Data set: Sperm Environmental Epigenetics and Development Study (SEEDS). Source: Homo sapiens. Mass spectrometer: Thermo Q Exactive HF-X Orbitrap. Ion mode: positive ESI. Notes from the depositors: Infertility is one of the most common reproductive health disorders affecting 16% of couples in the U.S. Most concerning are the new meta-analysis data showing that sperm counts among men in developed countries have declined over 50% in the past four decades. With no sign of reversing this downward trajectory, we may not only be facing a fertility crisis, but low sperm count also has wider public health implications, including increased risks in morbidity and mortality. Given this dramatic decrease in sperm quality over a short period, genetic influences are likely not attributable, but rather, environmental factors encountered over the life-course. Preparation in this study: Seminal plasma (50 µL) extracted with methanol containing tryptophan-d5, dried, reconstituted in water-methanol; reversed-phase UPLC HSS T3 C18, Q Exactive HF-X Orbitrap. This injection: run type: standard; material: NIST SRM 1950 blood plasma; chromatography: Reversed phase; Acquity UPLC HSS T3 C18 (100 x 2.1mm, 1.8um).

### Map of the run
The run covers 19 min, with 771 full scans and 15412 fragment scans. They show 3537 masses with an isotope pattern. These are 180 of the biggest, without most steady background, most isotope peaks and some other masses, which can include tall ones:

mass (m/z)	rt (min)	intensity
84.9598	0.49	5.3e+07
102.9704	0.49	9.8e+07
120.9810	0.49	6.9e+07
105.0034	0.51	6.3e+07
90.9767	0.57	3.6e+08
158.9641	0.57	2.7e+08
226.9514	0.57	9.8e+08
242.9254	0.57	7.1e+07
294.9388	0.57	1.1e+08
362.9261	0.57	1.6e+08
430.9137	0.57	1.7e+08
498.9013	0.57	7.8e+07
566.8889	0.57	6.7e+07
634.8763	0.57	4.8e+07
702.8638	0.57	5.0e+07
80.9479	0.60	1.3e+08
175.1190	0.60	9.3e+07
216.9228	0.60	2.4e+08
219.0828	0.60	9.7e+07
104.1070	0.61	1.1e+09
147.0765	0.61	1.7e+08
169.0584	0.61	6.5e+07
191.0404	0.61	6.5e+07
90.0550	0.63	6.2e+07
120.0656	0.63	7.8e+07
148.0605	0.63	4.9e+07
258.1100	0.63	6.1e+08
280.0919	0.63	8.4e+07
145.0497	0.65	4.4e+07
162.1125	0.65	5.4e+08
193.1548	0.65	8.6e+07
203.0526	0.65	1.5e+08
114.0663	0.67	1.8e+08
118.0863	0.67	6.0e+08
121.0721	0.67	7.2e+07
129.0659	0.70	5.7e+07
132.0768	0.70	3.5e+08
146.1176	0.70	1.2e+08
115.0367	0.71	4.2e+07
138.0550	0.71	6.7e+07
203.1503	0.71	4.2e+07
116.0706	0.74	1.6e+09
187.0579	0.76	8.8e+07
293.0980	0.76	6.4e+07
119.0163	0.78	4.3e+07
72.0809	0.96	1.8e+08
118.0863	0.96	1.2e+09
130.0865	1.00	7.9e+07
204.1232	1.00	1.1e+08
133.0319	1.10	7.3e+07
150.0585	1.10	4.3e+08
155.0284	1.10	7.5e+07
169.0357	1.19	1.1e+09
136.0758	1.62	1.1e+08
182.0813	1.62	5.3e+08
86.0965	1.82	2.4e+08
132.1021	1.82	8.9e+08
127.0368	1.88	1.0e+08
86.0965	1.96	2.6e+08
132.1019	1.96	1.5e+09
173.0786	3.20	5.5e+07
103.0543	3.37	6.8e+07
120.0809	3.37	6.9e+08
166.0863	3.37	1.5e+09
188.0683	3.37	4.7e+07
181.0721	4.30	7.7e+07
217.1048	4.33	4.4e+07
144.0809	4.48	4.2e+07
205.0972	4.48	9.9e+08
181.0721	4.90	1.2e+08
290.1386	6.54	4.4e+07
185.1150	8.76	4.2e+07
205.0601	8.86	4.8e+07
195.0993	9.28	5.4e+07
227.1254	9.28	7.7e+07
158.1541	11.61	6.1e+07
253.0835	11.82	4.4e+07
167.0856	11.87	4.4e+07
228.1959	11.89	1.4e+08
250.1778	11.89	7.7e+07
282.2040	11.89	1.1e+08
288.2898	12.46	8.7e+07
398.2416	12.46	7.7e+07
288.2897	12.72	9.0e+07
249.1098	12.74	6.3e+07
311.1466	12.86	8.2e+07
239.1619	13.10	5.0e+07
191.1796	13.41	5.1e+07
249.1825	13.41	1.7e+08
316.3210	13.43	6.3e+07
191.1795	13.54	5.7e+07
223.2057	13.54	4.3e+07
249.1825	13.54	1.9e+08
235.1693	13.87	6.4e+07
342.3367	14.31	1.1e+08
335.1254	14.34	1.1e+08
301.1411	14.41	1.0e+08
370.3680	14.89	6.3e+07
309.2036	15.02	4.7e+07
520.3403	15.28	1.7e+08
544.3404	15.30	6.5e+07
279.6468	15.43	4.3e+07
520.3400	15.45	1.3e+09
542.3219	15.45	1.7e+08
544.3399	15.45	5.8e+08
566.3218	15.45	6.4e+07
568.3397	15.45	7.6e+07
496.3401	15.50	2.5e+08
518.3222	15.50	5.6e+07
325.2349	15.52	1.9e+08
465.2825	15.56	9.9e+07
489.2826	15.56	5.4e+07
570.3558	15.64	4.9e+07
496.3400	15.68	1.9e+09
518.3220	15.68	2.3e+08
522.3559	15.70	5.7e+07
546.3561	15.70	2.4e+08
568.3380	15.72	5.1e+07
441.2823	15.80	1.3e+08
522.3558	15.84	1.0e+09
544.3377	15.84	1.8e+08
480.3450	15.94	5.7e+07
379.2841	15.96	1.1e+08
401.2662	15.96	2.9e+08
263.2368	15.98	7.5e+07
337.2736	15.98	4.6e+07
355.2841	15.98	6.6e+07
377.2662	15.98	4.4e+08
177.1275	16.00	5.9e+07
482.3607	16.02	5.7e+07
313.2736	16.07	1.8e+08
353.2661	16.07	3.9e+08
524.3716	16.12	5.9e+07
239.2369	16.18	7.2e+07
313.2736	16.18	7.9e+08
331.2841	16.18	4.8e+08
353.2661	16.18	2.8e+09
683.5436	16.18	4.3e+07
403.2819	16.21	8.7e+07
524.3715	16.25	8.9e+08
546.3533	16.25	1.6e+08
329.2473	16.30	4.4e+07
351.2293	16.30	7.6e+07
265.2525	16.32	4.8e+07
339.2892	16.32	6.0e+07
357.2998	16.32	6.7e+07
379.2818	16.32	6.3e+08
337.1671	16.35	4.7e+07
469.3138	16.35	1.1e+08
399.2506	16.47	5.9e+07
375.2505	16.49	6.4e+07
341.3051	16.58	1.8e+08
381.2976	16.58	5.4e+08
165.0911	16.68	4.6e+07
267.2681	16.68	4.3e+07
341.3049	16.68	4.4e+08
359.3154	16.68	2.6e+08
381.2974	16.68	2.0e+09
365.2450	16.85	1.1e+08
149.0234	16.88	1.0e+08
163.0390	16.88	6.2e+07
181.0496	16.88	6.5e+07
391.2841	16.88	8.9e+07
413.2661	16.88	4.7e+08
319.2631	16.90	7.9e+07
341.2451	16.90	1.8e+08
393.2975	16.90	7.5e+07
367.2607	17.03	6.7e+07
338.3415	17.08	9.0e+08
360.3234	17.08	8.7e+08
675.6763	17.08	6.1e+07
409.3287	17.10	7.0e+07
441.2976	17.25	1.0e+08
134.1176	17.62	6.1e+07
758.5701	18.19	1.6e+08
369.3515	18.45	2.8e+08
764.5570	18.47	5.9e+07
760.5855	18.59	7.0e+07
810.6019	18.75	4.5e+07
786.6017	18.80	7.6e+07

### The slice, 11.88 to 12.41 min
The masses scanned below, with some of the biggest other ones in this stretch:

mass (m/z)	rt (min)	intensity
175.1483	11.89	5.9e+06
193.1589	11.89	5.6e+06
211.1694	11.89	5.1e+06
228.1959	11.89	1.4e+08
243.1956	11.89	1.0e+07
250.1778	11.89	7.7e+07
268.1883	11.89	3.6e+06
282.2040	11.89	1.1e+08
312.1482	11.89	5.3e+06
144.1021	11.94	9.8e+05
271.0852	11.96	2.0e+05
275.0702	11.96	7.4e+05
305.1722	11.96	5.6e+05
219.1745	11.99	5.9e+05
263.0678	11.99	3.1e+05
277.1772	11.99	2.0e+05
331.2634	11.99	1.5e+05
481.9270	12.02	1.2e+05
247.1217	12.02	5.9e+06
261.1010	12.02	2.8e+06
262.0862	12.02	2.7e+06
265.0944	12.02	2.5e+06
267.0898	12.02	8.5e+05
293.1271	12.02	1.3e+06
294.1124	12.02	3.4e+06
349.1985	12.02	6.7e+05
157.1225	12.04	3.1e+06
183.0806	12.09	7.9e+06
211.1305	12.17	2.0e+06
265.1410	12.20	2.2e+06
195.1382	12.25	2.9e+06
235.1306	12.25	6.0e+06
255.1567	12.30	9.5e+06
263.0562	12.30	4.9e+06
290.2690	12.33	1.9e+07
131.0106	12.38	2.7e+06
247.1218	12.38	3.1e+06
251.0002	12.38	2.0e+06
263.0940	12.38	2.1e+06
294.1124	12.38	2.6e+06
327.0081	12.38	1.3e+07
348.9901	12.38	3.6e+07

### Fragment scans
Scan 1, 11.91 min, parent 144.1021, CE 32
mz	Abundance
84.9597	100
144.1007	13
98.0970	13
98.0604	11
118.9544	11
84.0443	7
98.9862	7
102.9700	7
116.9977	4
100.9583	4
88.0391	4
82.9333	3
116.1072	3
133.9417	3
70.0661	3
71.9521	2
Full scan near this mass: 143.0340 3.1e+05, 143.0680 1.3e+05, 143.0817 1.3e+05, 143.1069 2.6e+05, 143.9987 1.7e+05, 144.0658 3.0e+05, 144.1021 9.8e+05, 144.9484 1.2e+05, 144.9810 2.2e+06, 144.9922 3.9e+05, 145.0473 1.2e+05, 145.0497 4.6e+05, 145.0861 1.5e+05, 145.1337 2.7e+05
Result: Composition C7H14NO2+; not identified further. Some main peaks are unassigned, so the spectrum may be mixed.

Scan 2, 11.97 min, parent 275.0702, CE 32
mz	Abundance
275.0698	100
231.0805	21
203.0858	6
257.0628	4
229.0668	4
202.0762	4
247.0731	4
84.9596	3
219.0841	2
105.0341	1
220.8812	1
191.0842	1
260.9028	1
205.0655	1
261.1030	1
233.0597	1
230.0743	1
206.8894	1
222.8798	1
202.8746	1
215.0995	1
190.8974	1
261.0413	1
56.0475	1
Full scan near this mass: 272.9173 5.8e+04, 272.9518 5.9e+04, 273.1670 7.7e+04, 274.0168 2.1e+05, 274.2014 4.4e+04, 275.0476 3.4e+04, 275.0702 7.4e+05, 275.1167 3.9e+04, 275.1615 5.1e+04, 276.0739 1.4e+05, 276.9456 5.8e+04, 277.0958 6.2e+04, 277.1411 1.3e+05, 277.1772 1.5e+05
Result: Composition C18H11O3+; not identified further.
Fragment ions:
  105.0341 C7H5O+
  203.0858 C16H11+ loss of C2O3
  205.0655 C15H9O+ loss of C3H2O2
  231.0805 C17H11O+ loss of CO2
  233.0597 C16H9O2+ loss of C2H2O
  275.0698 precursor
Chance of each structure for C18H10O3 [M+H]+:
  O=C1OC(=O)c2ccc(-c3ccccc3)c3cccc1c23 (28%)
  4-Phenyl-1H,3H-naphtho[1,8-cd]pyran-1,3-dione, O=C1OC(=O)c2c(-c3ccccc3)ccc3cccc1c23 (5%)
  none of these (67%)

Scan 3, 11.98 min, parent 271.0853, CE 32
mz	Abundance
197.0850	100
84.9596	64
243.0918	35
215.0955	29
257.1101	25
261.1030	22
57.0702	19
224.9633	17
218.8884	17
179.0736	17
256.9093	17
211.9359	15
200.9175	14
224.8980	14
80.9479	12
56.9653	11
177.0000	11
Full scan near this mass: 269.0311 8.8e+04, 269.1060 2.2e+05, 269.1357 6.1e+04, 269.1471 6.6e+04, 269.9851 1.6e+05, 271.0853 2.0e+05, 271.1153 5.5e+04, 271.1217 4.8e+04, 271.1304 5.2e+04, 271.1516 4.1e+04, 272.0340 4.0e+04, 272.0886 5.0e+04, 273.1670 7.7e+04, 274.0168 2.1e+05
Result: Mass differences fit C2H2O3 to 197.0850. Small ions: 57.0702 C4H9+. Formula: undetermined. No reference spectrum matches.

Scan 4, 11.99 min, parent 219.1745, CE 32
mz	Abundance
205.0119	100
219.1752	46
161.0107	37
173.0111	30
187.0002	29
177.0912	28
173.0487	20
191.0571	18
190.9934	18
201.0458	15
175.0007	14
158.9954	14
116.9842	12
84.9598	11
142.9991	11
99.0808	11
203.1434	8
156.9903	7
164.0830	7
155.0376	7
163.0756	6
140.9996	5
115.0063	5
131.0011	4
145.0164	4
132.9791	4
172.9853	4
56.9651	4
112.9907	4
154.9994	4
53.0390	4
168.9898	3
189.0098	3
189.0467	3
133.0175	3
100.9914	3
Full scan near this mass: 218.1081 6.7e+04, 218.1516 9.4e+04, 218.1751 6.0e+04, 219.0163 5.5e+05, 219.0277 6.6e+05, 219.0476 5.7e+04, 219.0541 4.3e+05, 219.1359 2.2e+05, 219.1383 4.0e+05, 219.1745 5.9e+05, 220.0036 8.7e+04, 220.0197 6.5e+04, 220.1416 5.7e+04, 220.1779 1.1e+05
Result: Best ion formula, uncertain: C15H23O+. The call may need more than this one scan. Some main peaks are unassigned, so the spectrum may be mixed. The spectrum may be mixed.

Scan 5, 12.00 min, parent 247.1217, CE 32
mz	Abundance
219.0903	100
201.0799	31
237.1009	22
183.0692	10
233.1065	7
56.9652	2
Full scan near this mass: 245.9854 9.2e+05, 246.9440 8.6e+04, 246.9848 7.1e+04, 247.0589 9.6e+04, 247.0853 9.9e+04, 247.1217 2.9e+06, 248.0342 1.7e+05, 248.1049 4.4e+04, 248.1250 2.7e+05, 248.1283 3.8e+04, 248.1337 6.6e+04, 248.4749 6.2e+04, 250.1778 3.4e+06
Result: Mass differences fit C2H4 to 219.0903, C2H6O to 201.0799. Formula: undetermined. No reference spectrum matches.

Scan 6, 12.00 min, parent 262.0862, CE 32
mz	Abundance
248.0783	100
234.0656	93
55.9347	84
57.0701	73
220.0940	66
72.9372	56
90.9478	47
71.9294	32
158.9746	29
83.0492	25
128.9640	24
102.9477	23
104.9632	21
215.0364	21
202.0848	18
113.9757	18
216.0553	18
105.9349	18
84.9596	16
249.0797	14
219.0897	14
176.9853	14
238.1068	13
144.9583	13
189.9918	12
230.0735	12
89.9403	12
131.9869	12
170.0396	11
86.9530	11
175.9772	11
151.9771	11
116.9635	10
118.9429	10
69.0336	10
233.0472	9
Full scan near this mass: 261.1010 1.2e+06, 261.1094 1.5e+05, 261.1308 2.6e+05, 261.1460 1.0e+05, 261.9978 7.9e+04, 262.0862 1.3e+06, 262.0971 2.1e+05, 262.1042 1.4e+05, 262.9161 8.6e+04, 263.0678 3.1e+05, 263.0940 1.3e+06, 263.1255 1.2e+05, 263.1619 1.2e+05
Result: Probably not a sample metabolite as such: iron adduct ion, FeC10H22O4+.

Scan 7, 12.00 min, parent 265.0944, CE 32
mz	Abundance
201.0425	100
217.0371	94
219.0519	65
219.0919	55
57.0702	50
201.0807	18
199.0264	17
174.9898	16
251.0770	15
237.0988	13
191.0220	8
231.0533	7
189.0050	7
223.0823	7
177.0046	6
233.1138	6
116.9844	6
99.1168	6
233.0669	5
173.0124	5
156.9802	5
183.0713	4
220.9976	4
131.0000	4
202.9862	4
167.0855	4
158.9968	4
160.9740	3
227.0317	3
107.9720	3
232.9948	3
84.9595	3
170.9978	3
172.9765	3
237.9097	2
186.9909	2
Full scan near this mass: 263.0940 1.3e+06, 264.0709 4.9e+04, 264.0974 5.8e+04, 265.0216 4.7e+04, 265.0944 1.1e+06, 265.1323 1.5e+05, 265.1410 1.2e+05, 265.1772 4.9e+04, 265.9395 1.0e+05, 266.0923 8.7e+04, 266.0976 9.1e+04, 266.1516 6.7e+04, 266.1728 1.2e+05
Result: Mass differences fit CO to 237.0988, C2H6O to 219.0519. Small ions: 99.1168 C7H15+, 57.0702 C4H9+. Formula: undetermined. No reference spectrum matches.

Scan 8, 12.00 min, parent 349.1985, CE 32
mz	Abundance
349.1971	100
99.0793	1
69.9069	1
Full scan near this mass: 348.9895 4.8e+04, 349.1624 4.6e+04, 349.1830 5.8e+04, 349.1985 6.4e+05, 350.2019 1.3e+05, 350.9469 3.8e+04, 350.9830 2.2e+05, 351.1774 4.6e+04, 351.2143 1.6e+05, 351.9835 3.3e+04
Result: Best ion formula, uncertain: C18H30NaO5+. Another ion of the same compound would help confirm this.

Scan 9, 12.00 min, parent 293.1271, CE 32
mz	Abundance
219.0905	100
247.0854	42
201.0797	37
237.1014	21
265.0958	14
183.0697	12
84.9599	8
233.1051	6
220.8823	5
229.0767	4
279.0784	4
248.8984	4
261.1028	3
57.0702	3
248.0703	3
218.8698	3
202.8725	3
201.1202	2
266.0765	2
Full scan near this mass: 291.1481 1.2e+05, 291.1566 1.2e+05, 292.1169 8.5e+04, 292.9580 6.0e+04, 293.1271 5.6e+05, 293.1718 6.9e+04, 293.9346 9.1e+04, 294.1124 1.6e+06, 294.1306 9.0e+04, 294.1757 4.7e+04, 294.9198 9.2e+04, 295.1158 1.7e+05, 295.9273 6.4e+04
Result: Mass differences fit C2H4 to 265.0958, C2H6O to 247.0854. Formula: undetermined. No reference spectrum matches.

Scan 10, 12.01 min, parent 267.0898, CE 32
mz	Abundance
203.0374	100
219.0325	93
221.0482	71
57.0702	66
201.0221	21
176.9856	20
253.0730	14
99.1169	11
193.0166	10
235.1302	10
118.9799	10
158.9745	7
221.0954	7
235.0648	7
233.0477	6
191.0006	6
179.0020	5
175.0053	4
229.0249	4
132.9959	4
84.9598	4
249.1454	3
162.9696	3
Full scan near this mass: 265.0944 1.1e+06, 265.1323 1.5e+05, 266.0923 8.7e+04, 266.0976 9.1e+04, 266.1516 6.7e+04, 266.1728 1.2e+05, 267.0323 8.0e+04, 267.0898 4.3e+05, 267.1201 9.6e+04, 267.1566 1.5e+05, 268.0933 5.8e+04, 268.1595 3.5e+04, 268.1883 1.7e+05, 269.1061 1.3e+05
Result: Mass differences fit C2H6O to 221.0482. Formula candidates: C10H19O6S+, score 0.81; C13H16ClN2O2+, score 0.19. If right, neutral C10H18O6S, [M+H]+. If C10H19O6S+: assigned ions: 233.0477 C9H13O5S+, 221.0482 C8H13O5S+, 219.0325 C8H11O5S+, 203.0374 C8H11O4S+, 201.0221 C8H9O4S+, 193.0166 C6H9O5S+, 179.0020 C5H7O5S+, 118.9799 C3H3O3S+, 99.1169 C7H15+, 57.0702 C4H9+. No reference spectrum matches.

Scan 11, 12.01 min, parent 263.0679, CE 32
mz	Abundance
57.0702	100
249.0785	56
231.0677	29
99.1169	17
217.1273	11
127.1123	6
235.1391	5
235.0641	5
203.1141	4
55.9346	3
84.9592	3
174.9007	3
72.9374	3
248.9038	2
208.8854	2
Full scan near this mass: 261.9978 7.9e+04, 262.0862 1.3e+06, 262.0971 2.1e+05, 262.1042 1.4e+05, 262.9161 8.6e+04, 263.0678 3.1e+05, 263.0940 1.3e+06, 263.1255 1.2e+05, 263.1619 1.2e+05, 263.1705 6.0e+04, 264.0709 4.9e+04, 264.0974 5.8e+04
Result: Small ions: 127.1123 C8H15O+, 99.1169 C7H15+, 57.0702 C4H9+. Formula: undetermined. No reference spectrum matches. The spectrum may be mixed.

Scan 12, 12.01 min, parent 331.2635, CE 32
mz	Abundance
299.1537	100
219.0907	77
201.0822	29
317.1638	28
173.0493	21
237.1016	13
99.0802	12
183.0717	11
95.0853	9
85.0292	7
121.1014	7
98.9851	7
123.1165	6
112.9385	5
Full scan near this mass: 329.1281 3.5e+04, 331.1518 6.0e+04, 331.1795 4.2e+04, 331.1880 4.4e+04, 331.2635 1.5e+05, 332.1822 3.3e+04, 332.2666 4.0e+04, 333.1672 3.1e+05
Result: Small ions: 123.1165 C9H15+, 121.1014 C9H13+, 99.0802 C6H11O+, 95.0853 C7H11+. Formula: undetermined. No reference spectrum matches.

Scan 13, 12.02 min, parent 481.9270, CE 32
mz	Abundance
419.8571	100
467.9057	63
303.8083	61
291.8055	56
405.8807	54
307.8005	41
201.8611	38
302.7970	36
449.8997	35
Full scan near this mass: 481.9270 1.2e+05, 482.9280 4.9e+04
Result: Reads as inorganic or metal-containing ion.

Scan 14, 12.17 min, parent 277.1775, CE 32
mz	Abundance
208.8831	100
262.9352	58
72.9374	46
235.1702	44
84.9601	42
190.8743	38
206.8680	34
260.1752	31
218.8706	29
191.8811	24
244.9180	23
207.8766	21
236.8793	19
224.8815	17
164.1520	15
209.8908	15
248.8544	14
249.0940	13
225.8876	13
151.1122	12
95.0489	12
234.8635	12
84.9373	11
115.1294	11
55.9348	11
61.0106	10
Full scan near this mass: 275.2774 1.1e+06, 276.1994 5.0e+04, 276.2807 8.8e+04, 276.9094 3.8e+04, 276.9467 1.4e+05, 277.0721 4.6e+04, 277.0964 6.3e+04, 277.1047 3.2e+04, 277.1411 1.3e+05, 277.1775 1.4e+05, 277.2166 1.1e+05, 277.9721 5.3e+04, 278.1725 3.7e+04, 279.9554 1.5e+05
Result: Reads as inorganic or metal-containing ion. The spectrum may be mixed.

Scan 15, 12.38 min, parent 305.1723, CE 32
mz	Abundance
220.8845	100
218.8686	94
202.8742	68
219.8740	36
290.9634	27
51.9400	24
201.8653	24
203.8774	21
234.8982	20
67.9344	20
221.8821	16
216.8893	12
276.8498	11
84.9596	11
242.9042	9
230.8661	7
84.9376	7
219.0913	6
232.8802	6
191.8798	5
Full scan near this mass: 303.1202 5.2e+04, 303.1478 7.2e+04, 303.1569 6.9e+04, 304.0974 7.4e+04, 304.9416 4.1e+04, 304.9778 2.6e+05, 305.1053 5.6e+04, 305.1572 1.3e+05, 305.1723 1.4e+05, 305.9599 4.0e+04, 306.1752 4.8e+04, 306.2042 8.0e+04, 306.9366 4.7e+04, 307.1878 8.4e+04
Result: Best ion formula, uncertain: C16H26NaO4+. Another ion of the same compound would help confirm this. Some main peaks are unassigned, so the spectrum may be mixed. The spectrum may be mixed.

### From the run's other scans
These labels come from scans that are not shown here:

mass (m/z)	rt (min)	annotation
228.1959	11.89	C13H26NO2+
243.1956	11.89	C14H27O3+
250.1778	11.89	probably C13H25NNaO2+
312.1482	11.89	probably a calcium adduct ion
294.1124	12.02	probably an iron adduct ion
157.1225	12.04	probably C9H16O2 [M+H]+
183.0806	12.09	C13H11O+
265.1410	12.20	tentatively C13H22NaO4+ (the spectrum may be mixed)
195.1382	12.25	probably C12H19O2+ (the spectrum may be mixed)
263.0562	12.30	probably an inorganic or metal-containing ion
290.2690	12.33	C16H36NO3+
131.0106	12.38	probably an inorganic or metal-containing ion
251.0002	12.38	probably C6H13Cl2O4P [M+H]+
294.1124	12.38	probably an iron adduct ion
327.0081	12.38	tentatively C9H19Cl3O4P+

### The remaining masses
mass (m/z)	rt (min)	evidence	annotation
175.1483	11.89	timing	probably [M+H-2H2O]+ of the molecule that gives 228.1959 (C13H22O2)
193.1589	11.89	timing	probably [M+H-H2O]+ of the molecule that gives 228.1959 (C13H22O2)
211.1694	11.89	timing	probably [M+H]+ of the molecule that gives 228.1959 (C13H22O2)
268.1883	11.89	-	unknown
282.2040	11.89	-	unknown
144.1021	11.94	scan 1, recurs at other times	probably C7H14NO2+ (the spectrum may be mixed) (perhaps background, or a peak's tail)
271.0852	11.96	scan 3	unknown
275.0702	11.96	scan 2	C18H11O3+
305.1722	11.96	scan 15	tentatively C16H26NaO4+ (the spectrum may be mixed)
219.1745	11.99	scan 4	tentatively C15H23O+ (the spectrum may be mixed)
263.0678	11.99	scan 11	unknown
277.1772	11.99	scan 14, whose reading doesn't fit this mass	unknown
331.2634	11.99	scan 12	unknown
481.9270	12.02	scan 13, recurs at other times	probably an inorganic or metal-containing ion (perhaps background, or a peak's tail)
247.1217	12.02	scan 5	unknown
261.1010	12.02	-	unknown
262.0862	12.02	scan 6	probably an iron adduct ion
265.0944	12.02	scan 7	unknown
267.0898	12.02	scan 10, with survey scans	probably an isotope peak of 265.0944
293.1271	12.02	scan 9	unknown
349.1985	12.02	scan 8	tentatively C18H30NaO5+
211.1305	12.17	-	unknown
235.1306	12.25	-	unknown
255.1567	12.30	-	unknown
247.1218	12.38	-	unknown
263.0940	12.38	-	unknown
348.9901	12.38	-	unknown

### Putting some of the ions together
- At 11.89 min, 4 masses probably come from one molecule, C13H22O2: 228.1959 [M+NH4]+, 211.1694 [M+H]+, 193.1589 [M+H-H2O]+ and 175.1483 [M+H-2H2O]+.